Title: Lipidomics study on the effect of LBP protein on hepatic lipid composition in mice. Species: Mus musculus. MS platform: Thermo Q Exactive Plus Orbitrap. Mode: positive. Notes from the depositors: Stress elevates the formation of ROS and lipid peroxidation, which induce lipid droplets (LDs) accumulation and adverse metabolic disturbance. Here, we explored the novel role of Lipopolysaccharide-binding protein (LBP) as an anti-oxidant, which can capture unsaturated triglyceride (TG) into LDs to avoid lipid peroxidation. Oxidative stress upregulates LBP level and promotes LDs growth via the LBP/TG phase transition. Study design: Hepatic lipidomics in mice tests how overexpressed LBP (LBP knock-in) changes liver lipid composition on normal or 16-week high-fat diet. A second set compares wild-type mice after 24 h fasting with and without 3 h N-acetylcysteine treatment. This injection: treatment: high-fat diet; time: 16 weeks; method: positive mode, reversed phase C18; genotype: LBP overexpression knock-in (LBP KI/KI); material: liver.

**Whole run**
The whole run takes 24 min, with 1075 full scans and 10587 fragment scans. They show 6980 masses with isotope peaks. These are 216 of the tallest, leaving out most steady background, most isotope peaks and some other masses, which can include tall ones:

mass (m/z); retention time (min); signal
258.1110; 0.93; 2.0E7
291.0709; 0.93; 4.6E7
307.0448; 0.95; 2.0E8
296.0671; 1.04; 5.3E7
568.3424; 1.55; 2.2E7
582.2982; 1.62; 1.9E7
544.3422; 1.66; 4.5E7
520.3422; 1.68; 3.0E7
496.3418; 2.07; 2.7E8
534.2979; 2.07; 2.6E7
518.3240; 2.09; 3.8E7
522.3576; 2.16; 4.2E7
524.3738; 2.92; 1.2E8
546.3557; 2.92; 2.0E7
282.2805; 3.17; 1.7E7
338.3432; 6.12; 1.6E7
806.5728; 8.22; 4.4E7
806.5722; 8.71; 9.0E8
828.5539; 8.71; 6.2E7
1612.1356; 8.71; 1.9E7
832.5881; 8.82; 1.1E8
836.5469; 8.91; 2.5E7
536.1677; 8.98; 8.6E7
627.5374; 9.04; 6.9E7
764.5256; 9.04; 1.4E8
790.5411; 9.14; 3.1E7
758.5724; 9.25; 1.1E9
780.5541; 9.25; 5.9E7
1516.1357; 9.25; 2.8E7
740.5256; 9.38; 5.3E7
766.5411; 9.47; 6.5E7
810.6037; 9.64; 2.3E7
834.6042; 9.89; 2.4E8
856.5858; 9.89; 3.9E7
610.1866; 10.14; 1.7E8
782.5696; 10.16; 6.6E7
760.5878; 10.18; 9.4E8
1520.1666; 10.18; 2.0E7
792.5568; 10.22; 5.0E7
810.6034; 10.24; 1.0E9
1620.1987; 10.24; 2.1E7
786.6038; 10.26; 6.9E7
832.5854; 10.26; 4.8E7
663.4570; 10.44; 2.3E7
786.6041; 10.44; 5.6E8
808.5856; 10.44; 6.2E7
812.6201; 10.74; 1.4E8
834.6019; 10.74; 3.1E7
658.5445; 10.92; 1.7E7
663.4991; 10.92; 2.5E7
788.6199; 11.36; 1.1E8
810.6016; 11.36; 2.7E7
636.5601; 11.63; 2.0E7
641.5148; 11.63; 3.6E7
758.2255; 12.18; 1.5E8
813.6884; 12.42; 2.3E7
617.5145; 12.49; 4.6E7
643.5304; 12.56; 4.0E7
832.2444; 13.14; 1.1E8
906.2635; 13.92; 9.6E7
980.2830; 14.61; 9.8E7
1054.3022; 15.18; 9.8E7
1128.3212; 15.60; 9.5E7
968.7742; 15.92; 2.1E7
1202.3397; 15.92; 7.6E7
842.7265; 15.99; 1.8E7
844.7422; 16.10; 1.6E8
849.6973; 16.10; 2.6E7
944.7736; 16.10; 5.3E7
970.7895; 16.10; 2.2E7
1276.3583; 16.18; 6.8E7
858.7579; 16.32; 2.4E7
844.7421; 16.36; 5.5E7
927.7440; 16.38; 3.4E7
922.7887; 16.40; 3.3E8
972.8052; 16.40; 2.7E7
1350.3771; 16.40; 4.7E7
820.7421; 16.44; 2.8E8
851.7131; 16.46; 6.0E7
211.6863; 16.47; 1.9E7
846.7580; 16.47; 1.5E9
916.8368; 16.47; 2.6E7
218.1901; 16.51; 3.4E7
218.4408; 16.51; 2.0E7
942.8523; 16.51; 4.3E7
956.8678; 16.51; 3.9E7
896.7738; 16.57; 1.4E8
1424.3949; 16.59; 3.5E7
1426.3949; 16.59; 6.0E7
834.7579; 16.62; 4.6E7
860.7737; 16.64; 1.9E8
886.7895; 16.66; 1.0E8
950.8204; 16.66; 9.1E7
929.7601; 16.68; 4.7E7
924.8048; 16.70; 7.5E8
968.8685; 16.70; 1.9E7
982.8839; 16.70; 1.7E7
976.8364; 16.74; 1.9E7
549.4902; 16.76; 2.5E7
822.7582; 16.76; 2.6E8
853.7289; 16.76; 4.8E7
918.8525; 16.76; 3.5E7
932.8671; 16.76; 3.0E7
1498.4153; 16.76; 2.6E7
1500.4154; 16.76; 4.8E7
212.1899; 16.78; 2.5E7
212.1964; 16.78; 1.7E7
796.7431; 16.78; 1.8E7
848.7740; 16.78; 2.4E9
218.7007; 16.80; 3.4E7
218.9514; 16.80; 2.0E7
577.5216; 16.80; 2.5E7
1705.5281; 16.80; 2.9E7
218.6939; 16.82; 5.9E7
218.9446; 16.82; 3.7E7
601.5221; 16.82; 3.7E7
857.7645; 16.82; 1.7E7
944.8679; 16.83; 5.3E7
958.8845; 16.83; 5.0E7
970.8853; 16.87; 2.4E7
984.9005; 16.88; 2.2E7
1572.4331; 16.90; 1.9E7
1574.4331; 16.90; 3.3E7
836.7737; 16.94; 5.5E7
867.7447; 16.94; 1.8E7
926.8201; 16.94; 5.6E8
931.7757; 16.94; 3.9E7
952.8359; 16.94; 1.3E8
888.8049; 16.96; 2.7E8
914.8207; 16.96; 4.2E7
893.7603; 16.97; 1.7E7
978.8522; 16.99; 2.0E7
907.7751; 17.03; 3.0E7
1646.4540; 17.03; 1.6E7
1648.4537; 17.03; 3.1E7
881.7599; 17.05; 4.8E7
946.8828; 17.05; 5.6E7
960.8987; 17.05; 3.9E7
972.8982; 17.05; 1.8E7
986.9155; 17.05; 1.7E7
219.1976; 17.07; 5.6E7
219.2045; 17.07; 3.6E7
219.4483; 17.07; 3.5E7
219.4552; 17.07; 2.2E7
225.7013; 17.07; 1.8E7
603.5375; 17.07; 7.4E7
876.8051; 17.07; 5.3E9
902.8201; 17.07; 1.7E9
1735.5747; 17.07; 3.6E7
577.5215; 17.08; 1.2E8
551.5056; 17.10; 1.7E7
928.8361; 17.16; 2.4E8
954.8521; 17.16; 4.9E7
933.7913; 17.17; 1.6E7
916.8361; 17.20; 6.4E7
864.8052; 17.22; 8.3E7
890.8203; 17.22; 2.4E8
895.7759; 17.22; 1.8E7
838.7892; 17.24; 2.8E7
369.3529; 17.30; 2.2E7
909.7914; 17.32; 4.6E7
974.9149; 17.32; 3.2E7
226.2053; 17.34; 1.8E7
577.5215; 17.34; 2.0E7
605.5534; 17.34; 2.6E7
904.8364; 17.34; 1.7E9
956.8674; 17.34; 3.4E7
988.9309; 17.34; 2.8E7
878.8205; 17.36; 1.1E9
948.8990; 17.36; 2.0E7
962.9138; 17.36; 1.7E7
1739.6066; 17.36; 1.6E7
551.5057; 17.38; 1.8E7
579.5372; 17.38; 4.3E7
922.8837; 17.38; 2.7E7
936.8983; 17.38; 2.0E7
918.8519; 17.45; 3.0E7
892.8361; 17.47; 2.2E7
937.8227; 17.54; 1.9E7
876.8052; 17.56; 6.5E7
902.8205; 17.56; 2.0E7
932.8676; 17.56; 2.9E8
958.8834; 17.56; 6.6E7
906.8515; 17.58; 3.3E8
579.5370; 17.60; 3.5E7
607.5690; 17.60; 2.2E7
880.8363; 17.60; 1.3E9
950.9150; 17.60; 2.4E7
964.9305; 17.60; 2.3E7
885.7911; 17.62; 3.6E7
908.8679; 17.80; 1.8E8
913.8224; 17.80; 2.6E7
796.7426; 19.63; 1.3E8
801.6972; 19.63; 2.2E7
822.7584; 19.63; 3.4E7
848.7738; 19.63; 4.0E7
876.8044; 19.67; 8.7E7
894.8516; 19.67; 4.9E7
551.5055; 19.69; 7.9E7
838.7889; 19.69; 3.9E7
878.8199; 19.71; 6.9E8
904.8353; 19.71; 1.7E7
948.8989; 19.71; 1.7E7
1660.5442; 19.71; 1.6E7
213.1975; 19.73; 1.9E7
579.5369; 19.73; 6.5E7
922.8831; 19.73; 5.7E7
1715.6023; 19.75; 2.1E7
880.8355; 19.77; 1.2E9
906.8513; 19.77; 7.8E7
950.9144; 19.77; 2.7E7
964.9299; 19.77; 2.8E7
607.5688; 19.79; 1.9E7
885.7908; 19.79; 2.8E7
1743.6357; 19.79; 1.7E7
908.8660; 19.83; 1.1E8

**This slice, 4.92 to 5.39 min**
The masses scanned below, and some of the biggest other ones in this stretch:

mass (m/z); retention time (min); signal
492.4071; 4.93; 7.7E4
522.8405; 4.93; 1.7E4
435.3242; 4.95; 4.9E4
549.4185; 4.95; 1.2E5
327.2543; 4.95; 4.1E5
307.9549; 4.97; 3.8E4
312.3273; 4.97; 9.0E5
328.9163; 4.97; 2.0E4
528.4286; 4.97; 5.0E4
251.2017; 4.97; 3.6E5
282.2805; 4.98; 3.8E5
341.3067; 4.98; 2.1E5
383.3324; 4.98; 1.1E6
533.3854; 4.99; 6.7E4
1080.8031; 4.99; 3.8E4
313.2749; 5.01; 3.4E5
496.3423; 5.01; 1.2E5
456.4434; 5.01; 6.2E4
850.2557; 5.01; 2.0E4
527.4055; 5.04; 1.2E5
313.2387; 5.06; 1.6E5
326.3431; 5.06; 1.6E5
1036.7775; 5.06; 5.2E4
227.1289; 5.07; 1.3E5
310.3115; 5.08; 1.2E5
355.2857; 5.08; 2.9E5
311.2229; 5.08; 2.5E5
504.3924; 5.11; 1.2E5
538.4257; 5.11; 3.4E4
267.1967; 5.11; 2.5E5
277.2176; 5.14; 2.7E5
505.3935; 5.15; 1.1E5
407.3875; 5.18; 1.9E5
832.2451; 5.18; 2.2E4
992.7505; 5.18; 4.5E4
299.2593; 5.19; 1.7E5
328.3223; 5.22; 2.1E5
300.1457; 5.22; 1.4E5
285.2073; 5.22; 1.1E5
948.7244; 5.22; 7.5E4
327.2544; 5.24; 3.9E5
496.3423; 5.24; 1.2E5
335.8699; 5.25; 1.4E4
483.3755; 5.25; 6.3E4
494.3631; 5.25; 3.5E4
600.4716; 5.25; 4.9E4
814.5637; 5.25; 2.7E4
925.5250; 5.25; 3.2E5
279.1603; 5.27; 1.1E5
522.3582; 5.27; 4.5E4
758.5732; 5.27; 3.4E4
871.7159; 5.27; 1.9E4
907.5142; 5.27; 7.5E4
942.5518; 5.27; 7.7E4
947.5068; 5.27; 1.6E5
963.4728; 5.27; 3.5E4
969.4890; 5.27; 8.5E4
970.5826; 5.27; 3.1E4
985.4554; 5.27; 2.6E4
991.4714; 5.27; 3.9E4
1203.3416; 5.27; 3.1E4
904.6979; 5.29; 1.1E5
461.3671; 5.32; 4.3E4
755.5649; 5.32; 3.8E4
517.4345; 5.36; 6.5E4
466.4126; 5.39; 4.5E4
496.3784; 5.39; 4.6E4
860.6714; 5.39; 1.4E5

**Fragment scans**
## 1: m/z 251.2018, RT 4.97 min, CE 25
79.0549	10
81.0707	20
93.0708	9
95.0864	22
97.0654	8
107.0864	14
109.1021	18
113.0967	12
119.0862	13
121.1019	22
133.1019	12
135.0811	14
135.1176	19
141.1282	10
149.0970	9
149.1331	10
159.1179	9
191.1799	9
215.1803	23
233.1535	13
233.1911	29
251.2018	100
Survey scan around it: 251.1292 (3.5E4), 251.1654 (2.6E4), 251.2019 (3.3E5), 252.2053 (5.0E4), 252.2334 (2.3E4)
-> Ion formula C16H27O2+; adduct and structure open. Estimated probability 1.00.
Peak assignments:
- 79.0549 C6H7+
- 81.0707 C6H9+
- 93.0708 C7H9+
- 95.0864 C7H11+
- 97.0654 C6H9O+
- 107.0864 C8H11+
- 109.1021 C8H13+
- 113.0967 C7H13O+
- 119.0862 C9H11+
- 121.1019 C9H13+
- 133.1019 C10H13+
- 135.0811 C9H11O+
- 135.1176 C10H15+
- 141.1282 C9H17O+
- 149.0970 C10H13O+
- 149.1331 C11H17+
- 215.1803 C16H23+ (2 H2O lost)
- 233.1911 C16H25O+ (H2O lost)
- 251.2018 C16H27O2+ precursor

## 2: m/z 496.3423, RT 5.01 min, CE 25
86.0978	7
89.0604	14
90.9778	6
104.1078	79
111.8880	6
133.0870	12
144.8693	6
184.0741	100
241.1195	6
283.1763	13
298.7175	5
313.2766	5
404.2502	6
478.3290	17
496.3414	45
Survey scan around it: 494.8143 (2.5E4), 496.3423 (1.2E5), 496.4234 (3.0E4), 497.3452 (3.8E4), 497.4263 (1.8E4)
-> Level 3: LPC 16:0 | C24H50NO7P | [M+H]+.
Peak assignments:
- 86.0978 C5H12N+
- 104.1078 C5H14NO+
- 184.0741 C5H15NO4P+
- 313.2766 C19H37O3+
- 496.3414 C24H51NO7P+ precursor

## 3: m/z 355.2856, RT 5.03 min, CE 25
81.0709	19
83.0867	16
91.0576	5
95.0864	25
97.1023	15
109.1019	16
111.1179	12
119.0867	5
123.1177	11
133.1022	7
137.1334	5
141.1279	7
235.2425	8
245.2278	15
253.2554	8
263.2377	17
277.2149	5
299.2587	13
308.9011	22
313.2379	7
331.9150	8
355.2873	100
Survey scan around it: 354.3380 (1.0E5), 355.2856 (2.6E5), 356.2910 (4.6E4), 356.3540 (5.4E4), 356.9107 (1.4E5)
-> Ion formula C21H39O4+; adduct and structure open. Estimated probability 0.99.
Peak assignments:
- 81.0709 C6H9+
- 83.0867 C6H11+
- 95.0864 C7H11+
- 97.1023 C7H13+
- 109.1019 C8H13+
- 111.1179 C8H15+
- 119.0867 C9H11+
- 123.1177 C9H15+
- 133.1022 C10H13+
- 137.1334 C10H17+
- 141.1279 C9H17O+
- 245.2278 C18H29+
- 253.2554 C17H33O+
- 355.2873 C21H39O4+ precursor

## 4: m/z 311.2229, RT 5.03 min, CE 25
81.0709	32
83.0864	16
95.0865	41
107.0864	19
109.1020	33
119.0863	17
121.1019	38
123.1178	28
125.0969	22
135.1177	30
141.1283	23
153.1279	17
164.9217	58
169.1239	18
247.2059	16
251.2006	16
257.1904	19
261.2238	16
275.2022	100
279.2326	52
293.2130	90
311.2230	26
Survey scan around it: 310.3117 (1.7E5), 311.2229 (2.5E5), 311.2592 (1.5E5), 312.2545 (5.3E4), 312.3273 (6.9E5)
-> Ion formula C18H31O4+; adduct and structure open. Estimated probability 0.98.
Peak assignments:
- 81.0709 C6H9+
- 83.0864 C6H11+
- 95.0865 C7H11+
- 107.0864 C8H11+
- 109.1020 C8H13+
- 119.0863 C9H11+
- 121.1019 C9H13+
- 123.1178 C9H15+
- 125.0969 C8H13O+
- 135.1177 C10H15+
- 141.1283 C9H17O+
- 153.1279 C10H17O+
- 169.1239 C10H17O2+
- 275.2022 C18H27O2+ (2 H2O lost)
- 293.2130 C18H29O3+ (H2O lost)
- 311.2230 C18H31O4+ precursor

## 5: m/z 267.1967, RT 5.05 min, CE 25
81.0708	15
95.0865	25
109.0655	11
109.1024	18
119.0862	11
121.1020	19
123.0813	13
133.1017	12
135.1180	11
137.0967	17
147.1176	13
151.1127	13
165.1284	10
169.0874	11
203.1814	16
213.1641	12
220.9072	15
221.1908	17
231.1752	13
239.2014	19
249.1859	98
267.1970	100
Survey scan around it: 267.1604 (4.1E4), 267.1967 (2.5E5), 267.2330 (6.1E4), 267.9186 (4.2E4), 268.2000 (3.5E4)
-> Ion formula C16H27O3+; adduct and structure open. Estimated probability 1.00.
Peak assignments:
- 81.0708 C6H9+
- 95.0865 C7H11+
- 109.0655 C7H9O+
- 109.1024 C8H13+
- 119.0862 C9H11+
- 121.1020 C9H13+
- 123.0813 C8H11O+
- 133.1017 C10H13+
- 135.1180 C10H15+
- 137.0967 C9H13O+
- 147.1176 C11H15+
- 151.1127 C10H15O+
- 165.1284 C11H17O+
- 169.0874 C9H13O3+ (C7H14 lost)
- 203.1814 C15H23+ (CH2O2 + H2O lost)
- 249.1859 C16H25O2+ (H2O lost)
- 267.1970 C16H27O3+ precursor

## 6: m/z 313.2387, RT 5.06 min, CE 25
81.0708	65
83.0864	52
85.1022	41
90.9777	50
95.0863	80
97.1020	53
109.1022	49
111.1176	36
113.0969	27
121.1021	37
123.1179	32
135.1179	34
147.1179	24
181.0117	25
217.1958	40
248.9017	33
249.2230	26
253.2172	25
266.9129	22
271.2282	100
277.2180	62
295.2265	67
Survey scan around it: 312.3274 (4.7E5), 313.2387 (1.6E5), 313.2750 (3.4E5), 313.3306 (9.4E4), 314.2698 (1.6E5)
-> Ion formula C18H33O4+; adduct and structure open. Estimated probability 0.98.
Peak assignments:
- 81.0708 C6H9+
- 83.0864 C6H11+
- 85.1022 C6H13+
- 95.0863 C7H11+
- 97.1020 C7H13+
- 109.1022 C8H13+
- 111.1176 C8H15+
- 113.0969 C7H13O+
- 121.1021 C9H13+
- 123.1179 C9H15+
- 135.1179 C10H15+
- 147.1179 C11H15+
- 249.2230 C17H29O+ (CH2O2 + H2O lost)
- 253.2172 C16H29O2+ (C2H4O2 lost)
- 271.2282 C16H31O3+ (C2H2O lost)
- 277.2180 C18H29O2+ (2 H2O lost)

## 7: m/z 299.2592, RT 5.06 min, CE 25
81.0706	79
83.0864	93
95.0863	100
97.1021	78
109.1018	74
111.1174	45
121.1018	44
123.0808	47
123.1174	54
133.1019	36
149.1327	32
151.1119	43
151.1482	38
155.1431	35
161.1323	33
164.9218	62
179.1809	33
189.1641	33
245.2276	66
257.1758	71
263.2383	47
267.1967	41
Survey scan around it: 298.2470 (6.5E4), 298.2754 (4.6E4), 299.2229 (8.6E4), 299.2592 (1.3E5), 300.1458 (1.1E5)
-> Ion C18H35O3+, likely [M+H]+ of C18H34O3; structure open. Estimated probability 0.77. The spectrum may be mixed.
Peak assignments:
- 81.0706 C6H9+
- 83.0864 C6H11+
- 95.0863 C7H11+
- 97.1021 C7H13+
- 109.1018 C8H13+
- 111.1174 C8H15+
- 121.1018 C9H13+
- 123.0808 C8H11O+
- 123.1174 C9H15+
- 133.1019 C10H13+
- 149.1327 C11H17+
- 179.1809 C13H23+
- 245.2276 C18H29+ (3 H2O lost)
- 263.2383 C18H31O+ (2 H2O lost)
Ranked candidates for C18H34O3 [M+H]+:
- FA 18:1+1O, CCCCCCCCC1OC1CCCCCCCC(=O)O, p=0.11
- 10-Oxooctadecanoic acid, CCCCCCCCC(=O)CCCCCCCCC(=O)O, p=0.05
- 12-Oxooctadecanoic acid, CCCCCCC(=O)CCCCCCCCCCC(=O)O, p=0.04
- not listed, p=0.80

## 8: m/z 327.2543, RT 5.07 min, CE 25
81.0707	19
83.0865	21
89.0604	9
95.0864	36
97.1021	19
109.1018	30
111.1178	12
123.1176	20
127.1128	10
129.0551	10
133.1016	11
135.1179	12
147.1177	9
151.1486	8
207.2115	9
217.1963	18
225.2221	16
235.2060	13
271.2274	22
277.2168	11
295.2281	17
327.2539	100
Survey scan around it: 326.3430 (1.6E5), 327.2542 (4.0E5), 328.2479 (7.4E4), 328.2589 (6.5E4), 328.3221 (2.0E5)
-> Ion formula C19H35O4+; adduct and structure open. Estimated probability 0.97.
Peak assignments:
- 81.0707 C6H9+
- 83.0865 C6H11+
- 95.0864 C7H11+
- 97.1021 C7H13+
- 109.1018 C8H13+
- 111.1178 C8H15+
- 123.1176 C9H15+
- 127.1128 C8H15O+
- 129.0551 C6H9O3+
- 133.1016 C10H13+
- 135.1179 C10H15+
- 147.1177 C11H15+
- 151.1486 C11H19+
- 207.2115 C15H27+
- 217.1963 C16H25+
- 295.2281 C18H31O3+ (CH4O lost)
- 327.2539 C19H35O4+ precursor

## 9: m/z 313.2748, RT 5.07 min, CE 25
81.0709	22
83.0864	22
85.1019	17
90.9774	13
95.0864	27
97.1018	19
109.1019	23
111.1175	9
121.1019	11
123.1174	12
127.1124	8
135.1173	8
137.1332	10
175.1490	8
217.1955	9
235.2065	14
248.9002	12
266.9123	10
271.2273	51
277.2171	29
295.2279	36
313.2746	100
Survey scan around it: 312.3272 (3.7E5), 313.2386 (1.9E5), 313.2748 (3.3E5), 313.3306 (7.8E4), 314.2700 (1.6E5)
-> Ion formula C19H37O3+; adduct and structure open. May be an in-source fragment. Estimated probability 0.99. The spectrum may be mixed.
Peak assignments:
- 81.0709 C6H9+
- 83.0864 C6H11+
- 85.1019 C6H13+
- 95.0864 C7H11+
- 97.1018 C7H13+
- 109.1019 C8H13+
- 111.1175 C8H15+
- 121.1019 C9H13+
- 123.1174 C9H15+
- 127.1124 C8H15O+
- 135.1173 C10H15+
- 137.1332 C10H17+
- 313.2746 C19H37O3+ precursor

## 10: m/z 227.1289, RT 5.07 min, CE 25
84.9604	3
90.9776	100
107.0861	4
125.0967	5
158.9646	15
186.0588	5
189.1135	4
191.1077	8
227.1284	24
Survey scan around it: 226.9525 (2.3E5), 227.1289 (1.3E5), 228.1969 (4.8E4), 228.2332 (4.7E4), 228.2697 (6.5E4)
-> Best ion formula, uncertain: C12H19O4+. May be an in-source fragment. Some main peaks are unassigned, so the spectrum may be mixed. The spectrum may be mixed.

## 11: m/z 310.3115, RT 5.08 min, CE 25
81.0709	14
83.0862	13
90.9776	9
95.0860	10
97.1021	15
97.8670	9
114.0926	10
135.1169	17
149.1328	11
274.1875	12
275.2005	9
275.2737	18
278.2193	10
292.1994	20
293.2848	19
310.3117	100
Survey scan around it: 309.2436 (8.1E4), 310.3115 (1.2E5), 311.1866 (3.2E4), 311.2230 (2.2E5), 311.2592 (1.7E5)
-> Best ion formula, uncertain: C20H40NO+.

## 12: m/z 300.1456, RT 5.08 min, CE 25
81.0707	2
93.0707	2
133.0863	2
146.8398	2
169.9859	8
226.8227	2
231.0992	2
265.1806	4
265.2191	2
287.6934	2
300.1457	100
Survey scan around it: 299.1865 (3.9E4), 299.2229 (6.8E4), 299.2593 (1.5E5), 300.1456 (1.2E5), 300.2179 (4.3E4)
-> Fragments with one fitting formula: 93.0707 C7H9+, 81.0707 C6H9+. No formula scored well. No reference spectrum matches. The spectrum may be mixed.

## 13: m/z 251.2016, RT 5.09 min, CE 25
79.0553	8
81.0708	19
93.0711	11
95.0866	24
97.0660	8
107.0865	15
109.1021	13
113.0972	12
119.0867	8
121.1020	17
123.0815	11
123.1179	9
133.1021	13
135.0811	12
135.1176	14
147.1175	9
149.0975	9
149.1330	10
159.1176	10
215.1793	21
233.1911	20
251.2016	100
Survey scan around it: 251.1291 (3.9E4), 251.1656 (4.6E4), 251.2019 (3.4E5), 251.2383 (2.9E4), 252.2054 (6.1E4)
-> Ion formula C16H27O2+; adduct and structure open. Estimated probability 1.00.
Peak assignments:
- 79.0553 C6H7+
- 81.0708 C6H9+
- 93.0711 C7H9+
- 95.0866 C7H11+
- 97.0660 C6H9O+
- 107.0865 C8H11+
- 109.1021 C8H13+
- 113.0972 C7H13O+
- 119.0867 C9H11+
- 121.1020 C9H13+
- 123.0815 C8H11O+
- 123.1179 C9H15+
- 133.1021 C10H13+
- 135.0811 C9H11O+
- 135.1176 C10H15+
- 147.1175 C11H15+
- 149.0975 C10H13O+
- 149.1330 C11H17+
- 233.1911 C16H25O+ (H2O lost)
- 251.2016 C16H27O2+ precursor

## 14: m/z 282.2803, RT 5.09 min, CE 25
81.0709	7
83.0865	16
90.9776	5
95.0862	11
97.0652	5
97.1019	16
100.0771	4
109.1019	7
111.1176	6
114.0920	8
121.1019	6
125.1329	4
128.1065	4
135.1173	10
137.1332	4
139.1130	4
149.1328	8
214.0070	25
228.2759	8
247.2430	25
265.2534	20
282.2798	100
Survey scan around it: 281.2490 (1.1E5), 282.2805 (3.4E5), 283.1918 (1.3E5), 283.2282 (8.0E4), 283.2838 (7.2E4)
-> Ion formula C18H36NO+; adduct and structure open. Estimated probability 1.00. Likely class: Fatty Acyls.
Peak assignments:
- 81.0709 C6H9+
- 83.0865 C6H11+
- 95.0862 C7H11+
- 97.0652 C6H9O+
- 97.1019 C7H13+
- 100.0771 C5H10NO+
- 109.1019 C8H13+
- 111.1176 C8H15+
- 114.0920 C6H12NO+
- 121.1019 C9H13+
- 125.1329 C9H17+
- 135.1173 C10H15+
- 137.1332 C10H17+
- 139.1130 C9H15O+
- 149.1328 C11H17+
- 282.2798 C18H36NO+ precursor

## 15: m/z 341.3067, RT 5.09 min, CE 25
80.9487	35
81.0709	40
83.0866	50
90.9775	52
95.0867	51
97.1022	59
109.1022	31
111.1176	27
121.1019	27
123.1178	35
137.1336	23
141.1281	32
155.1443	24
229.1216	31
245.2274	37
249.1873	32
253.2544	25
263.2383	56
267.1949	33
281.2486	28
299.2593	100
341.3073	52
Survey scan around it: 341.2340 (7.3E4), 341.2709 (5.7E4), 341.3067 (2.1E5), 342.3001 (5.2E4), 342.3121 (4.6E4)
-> Ion C21H41O3+, likely [M+H]+ of C21H40O3; structure open. Estimated probability 0.81.
Peak assignments:
- 81.0709 C6H9+
- 83.0866 C6H11+
- 95.0867 C7H11+
- 97.1022 C7H13+
- 109.1022 C8H13+
- 111.1176 C8H15+
- 121.1019 C9H13+
- 123.1178 C9H15+
- 137.1336 C10H17+
- 141.1281 C9H17O+
- 155.1443 C10H19O+
- 245.2274 C18H29+
- 253.2544 C17H33O+ (C4H8O2 lost)
- 263.2383 C18H31O+
- 281.2486 C18H33O2+ (C3H8O lost)
- 299.2593 C18H35O3+ (C3H6 lost)
- 341.3073 C21H41O3+ precursor

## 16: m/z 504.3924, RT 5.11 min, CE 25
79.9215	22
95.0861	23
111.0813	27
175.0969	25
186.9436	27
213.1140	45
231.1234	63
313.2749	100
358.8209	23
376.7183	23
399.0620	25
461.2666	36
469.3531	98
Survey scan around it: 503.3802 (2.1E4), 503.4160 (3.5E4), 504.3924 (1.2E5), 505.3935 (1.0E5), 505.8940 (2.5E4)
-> Fragments with one fitting formula: 111.0813 C7H11O+, 95.0861 C7H11+. No formula scored well. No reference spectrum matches.

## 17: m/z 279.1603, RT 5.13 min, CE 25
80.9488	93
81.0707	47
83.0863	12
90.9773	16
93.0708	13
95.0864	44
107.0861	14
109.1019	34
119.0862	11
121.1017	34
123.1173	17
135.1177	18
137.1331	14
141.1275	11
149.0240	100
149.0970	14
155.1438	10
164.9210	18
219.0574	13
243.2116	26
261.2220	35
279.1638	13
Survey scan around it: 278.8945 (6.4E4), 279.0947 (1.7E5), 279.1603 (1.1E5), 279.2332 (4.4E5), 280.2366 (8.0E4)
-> Ion formula C16H23O4+; adduct and structure open. Estimated probability 1.00.
Peak assignments:
- 81.0707 C6H9+
- 83.0863 C6H11+
- 93.0708 C7H9+
- 95.0864 C7H11+
- 107.0861 C8H11+
- 109.1019 C8H13+
- 119.0862 C9H11+
- 121.1017 C9H13+
- 123.1173 C9H15+
- 135.1177 C10H15+
- 137.1331 C10H17+
- 141.1275 C9H17O+
- 149.0240 C8H5O3+
- 149.0970 C10H13O+
- 155.1438 C10H19O+
- 279.1638 C16H23O4+ precursor

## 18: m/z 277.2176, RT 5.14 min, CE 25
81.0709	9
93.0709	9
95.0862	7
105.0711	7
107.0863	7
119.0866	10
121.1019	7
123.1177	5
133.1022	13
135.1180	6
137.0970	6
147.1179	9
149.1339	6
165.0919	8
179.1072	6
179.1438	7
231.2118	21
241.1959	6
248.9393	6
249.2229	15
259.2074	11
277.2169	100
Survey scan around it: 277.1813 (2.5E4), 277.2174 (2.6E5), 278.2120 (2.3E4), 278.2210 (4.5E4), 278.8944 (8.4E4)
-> Ion formula C18H29O2+; adduct and structure open. Estimated probability 1.00.
Peak assignments:
- 81.0709 C6H9+
- 93.0709 C7H9+
- 95.0862 C7H11+
- 105.0711 C8H9+
- 107.0863 C8H11+
- 119.0866 C9H11+
- 121.1019 C9H13+
- 123.1177 C9H15+
- 133.1022 C10H13+
- 135.1180 C10H15+
- 137.0970 C9H13O+
- 147.1179 C11H15+
- 149.1339 C11H17+
- 165.0919 C10H13O2+
- 179.1072 C11H15O2+ (C7H14 lost)
- 179.1438 C12H19O+ (C6H10O lost)
- 231.2118 C17H27+ (CH2O2 lost)
- 249.2229 C17H29O+ (CO lost)
- 259.2074 C18H27O+ (H2O lost)
- 277.2169 C18H29O2+ precursor

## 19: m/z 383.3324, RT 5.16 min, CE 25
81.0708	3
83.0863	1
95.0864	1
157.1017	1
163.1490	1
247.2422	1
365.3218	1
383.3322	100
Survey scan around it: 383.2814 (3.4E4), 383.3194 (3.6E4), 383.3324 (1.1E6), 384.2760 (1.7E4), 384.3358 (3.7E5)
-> Ion formula C27H43O+; adduct and structure open. Estimated probability 1.00.
Peak assignments:
- 81.0708 C6H9+
- 83.0863 C6H11+
- 95.0864 C7H11+
- 157.1017 C12H13+
- 163.1490 C12H19+
- 365.3218 C27H41+ (H2O lost)
- 383.3322 C27H43O+ precursor

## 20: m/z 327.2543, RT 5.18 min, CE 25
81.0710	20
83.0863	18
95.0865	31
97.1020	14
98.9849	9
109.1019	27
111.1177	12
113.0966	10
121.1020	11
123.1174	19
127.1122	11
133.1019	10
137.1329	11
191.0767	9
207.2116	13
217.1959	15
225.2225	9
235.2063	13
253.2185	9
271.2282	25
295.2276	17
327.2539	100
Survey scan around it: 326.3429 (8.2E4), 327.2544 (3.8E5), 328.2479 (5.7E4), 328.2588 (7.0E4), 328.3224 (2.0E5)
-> Ion formula C19H35O4+; adduct and structure open. Estimated probability 0.97.
Peak assignments:
- 81.0710 C6H9+
- 83.0863 C6H11+
- 95.0865 C7H11+
- 97.1020 C7H13+
- 109.1019 C8H13+
- 111.1177 C8H15+
- 113.0966 C7H13O+
- 121.1020 C9H13+
- 123.1174 C9H15+
- 127.1122 C8H15O+
- 133.1019 C10H13+
- 137.1329 C10H17+
- 207.2116 C15H27+
- 217.1959 C16H25+
- 225.2225 C15H29O+
- 253.2185 C16H29O2+ (C3H6O2 lost)
- 271.2282 C16H31O3+ (C3H4O lost)
- 327.2539 C19H35O4+ precursor

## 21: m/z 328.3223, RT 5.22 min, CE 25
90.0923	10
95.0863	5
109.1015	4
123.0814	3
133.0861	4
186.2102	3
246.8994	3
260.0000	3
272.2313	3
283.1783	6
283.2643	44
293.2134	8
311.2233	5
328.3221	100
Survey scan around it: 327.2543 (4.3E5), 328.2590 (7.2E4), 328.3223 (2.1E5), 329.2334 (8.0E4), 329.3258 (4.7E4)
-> Ion formula C20H42NO2+; adduct and structure open. Estimated probability 0.99.
Peak assignments:
- 90.0923 C4H12NO+
- 95.0863 C7H11+
- 109.1015 C8H13+
- 123.0814 C8H11O+
- 283.2643 C18H35O2+ (C2H7N lost)
- 328.3221 C20H42NO2+ precursor
Ranked candidates for C20H41NO2 [M+H]+:
- 2-(dimethylamino)ethyl hexadecanoate, CCCCCCCCCCCCCCCC(=O)OCCN(C)C, p=0.25
- 1-(dimethylamino)ethyl hexadecanoate, CCCCCCCCCCCCCCCC(=O)OC(C)N(C)C, p=0.07
- N-ethyl-N-(2-hydroxyethyl)hexadecanamide, CCCCCCCCCCCCCCCC(=O)N(CC)CCO, p=0.06
- not listed, p=0.62

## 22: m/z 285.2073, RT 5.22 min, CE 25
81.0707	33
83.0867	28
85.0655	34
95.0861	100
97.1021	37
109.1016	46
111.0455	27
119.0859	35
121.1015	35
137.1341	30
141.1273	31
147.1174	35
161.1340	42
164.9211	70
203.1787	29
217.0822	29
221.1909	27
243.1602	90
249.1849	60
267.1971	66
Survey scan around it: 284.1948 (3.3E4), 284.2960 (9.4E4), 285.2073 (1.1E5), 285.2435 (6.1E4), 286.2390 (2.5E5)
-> Ion formula C16H29O4+; adduct and structure open. Estimated probability 0.98.
Peak assignments:
- 81.0707 C6H9+
- 83.0867 C6H11+
- 85.0655 C5H9O+
- 95.0861 C7H11+
- 97.1021 C7H13+
- 109.1016 C8H13+
- 111.0455 C6H7O2+
- 119.0859 C9H11+
- 121.1015 C9H13+
- 137.1341 C10H17+
- 147.1174 C11H15+
- 221.1909 C15H25O+ (CH2O2 + H2O lost)
- 243.1602 C13H23O4+ (C3H6 lost)
- 267.1971 C16H27O3+ (H2O lost)

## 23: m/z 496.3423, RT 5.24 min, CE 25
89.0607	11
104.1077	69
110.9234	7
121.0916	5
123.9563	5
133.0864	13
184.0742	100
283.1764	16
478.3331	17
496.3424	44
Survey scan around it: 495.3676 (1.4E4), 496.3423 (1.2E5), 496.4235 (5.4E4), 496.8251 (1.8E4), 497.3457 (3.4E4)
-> LPC 16:0, C24H50NO7P, [M+H]+; lysophosphatidylcholine by its class-specific fragments.
Peak assignments:
- 104.1077 C5H14NO+
- 184.0742 C5H15NO4P+
- 478.3331 C24H49NO6P+ (H2O lost)
- 496.3424 C24H51NO7P+ precursor

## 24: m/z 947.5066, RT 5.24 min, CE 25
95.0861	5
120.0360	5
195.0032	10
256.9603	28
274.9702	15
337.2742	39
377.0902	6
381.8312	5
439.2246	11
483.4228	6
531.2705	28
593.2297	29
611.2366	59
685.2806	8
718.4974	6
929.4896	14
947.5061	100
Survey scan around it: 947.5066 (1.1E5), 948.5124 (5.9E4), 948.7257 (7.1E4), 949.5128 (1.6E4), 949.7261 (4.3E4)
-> Best ion formula, uncertain: C45H82NaO15P2+. Estimated probability 0.80.
Peak assignments:
- 95.0861 C7H11+
- 256.9603 C3H8NaO8P2+
- 337.2742 C19H38NaO3+
- 377.0902 C18H17O9+
- 593.2297 C24H44NaO11P2+
- 947.5061 C45H82NaO15P2+ precursor

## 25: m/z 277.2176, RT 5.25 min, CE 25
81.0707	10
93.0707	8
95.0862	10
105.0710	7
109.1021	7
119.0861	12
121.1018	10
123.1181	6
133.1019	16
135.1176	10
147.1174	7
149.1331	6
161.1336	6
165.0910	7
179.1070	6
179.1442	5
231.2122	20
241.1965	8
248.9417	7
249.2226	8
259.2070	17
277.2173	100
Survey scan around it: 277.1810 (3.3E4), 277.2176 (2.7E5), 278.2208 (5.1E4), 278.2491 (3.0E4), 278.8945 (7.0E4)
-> Ion formula C18H29O2+; adduct and structure open. Estimated probability 1.00.
Peak assignments:
- 81.0707 C6H9+
- 93.0707 C7H9+
- 95.0862 C7H11+
- 105.0710 C8H9+
- 109.1021 C8H13+
- 119.0861 C9H11+
- 121.1018 C9H13+
- 123.1181 C9H15+
- 133.1019 C10H13+
- 135.1176 C10H15+
- 147.1174 C11H15+
- 149.1331 C11H17+
- 161.1336 C12H17+
- 179.1442 C12H19O+ (C6H10O lost)
- 231.2122 C17H27+ (CH2O2 lost)
- 241.1965 C18H25+ (2 H2O lost)
- 249.2226 C17H29O+ (CO lost)
- 259.2070 C18H27O+ (H2O lost)
- 277.2173 C18H29O2+ precursor

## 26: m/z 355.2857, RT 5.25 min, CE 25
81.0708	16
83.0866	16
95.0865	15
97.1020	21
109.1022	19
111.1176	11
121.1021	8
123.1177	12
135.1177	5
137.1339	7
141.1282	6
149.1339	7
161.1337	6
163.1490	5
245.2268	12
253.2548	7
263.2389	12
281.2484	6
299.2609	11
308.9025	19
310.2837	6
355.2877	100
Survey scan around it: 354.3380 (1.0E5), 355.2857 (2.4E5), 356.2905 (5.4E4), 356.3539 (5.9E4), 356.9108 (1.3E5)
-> Ion formula C21H39O4+; adduct and structure open. May be an in-source fragment. Estimated probability 0.99.
Peak assignments:
- 81.0708 C6H9+
- 83.0866 C6H11+
- 95.0865 C7H11+
- 97.1020 C7H13+
- 109.1022 C8H13+
- 111.1176 C8H15+
- 121.1021 C9H13+
- 123.1177 C9H15+
- 135.1177 C10H15+
- 137.1339 C10H17+
- 141.1282 C9H17O+
- 149.1339 C11H17+
- 161.1337 C12H17+
- 163.1490 C12H19+
- 253.2548 C17H33O+
- 263.2389 C18H31O+ (C3H8O3 lost)
- 299.2609 C18H35O3+ (C3H4O lost)
- 355.2877 C21H39O4+ precursor

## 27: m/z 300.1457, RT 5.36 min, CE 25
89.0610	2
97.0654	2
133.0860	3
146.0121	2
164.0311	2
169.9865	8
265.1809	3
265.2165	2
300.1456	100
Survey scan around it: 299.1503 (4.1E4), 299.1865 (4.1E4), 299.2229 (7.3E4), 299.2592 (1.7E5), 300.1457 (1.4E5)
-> Fragments with one fitting formula: 97.0654 C6H9O+, 89.0610 C4H9O2+. Possible markers: 89.0610 (polyethylene glycol unit). No formula scored well. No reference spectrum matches. The spectrum may be mixed.

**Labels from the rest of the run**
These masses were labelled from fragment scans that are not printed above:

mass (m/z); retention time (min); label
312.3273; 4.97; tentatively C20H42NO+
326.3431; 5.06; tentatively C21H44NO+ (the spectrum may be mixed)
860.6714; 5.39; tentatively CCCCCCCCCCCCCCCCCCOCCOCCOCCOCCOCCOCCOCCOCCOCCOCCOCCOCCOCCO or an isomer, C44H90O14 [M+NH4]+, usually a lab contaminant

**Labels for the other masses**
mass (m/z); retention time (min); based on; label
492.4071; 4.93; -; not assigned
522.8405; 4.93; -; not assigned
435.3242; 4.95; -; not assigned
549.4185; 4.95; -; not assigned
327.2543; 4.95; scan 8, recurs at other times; C19H35O4+ (perhaps background, or a peak's tail)
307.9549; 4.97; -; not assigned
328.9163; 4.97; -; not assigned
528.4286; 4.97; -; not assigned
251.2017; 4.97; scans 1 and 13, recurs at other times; C16H27O2+ (perhaps background, or a peak's tail)
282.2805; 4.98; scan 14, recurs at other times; C18H36NO+ (perhaps background, or a peak's tail)
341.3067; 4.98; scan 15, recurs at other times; probably C21H40O3 [M+H]+ (perhaps background, or a peak's tail)
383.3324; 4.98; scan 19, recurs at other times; C27H43O+ (perhaps background, or a peak's tail)
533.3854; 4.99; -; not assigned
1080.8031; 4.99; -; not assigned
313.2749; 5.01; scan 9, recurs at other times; C19H37O3+ (the spectrum may be mixed) (perhaps background, or a peak's tail)
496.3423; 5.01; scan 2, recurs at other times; LPC 16:0, C24H50NO7P [M+H]+ (perhaps background, or a peak's tail)
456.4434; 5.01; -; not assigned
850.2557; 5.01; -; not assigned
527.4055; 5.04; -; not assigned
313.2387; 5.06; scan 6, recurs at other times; C18H33O4+ (perhaps background, or a peak's tail)
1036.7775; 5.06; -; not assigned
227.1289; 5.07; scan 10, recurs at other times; tentatively C12H19O4+ (the spectrum may be mixed) (perhaps background, or a peak's tail)
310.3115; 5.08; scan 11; tentatively C20H40NO+
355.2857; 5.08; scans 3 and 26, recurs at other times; C21H39O4+ (perhaps background, or a peak's tail)
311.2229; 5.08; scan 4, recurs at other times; C18H31O4+ (perhaps background, or a peak's tail)
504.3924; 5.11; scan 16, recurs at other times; not assigned (perhaps background, or a peak's tail)
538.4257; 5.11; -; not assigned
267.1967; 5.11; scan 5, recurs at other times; C16H27O3+ (perhaps background, or a peak's tail)
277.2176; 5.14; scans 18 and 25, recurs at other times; C18H29O2+ (perhaps background, or a peak's tail)
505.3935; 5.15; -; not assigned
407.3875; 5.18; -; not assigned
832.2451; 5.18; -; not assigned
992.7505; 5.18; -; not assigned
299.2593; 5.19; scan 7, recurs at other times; probably C18H34O3 [M+H]+ (the spectrum may be mixed) (perhaps background, or a peak's tail)
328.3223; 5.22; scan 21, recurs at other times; C20H42NO2+ (perhaps background, or a peak's tail)
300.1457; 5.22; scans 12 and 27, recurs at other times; not assigned (perhaps background, or a peak's tail)
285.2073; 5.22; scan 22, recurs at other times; C16H29O4+ (perhaps background, or a peak's tail)
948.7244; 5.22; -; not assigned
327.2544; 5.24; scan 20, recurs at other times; C19H35O4+ (perhaps background, or a peak's tail)
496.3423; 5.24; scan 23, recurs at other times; LPC 16:0, C24H50NO7P [M+H]+ (perhaps background, or a peak's tail)
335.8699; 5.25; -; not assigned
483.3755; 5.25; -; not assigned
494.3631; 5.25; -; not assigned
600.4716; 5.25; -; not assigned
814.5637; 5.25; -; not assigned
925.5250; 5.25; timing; probably [M+H]+ of the molecule that gives 947.5068 (tentatively C45H82O15P2)
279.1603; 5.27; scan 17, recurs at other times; C16H23O4+ (perhaps background, or a peak's tail)
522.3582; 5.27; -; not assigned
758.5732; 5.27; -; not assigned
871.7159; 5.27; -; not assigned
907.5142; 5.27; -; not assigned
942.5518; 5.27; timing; probably [M+NH4]+ of the molecule that gives 947.5068 (tentatively C45H82O15P2)
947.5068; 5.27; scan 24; tentatively C45H82NaO15P2+, which with 925.5250, 942.5518 and 969.4890 fits [M+Na]+ of C45H82O15P2
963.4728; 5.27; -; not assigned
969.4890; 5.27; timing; probably [M+2Na-H]+ of the molecule that gives 947.5068 (tentatively C45H82O15P2)
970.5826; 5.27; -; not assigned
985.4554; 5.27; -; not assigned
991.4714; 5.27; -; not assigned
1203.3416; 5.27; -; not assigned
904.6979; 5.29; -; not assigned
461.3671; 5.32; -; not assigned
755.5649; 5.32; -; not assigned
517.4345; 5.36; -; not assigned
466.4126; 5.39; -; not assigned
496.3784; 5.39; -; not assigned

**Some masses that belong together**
- At 5.27 min, 4 masses probably come from one molecule, C45H82O15P2: 947.5068 [M+Na]+, 925.5250 [M+H]+, 942.5518 [M+NH4]+ and 969.4890 [M+2Na-H]+.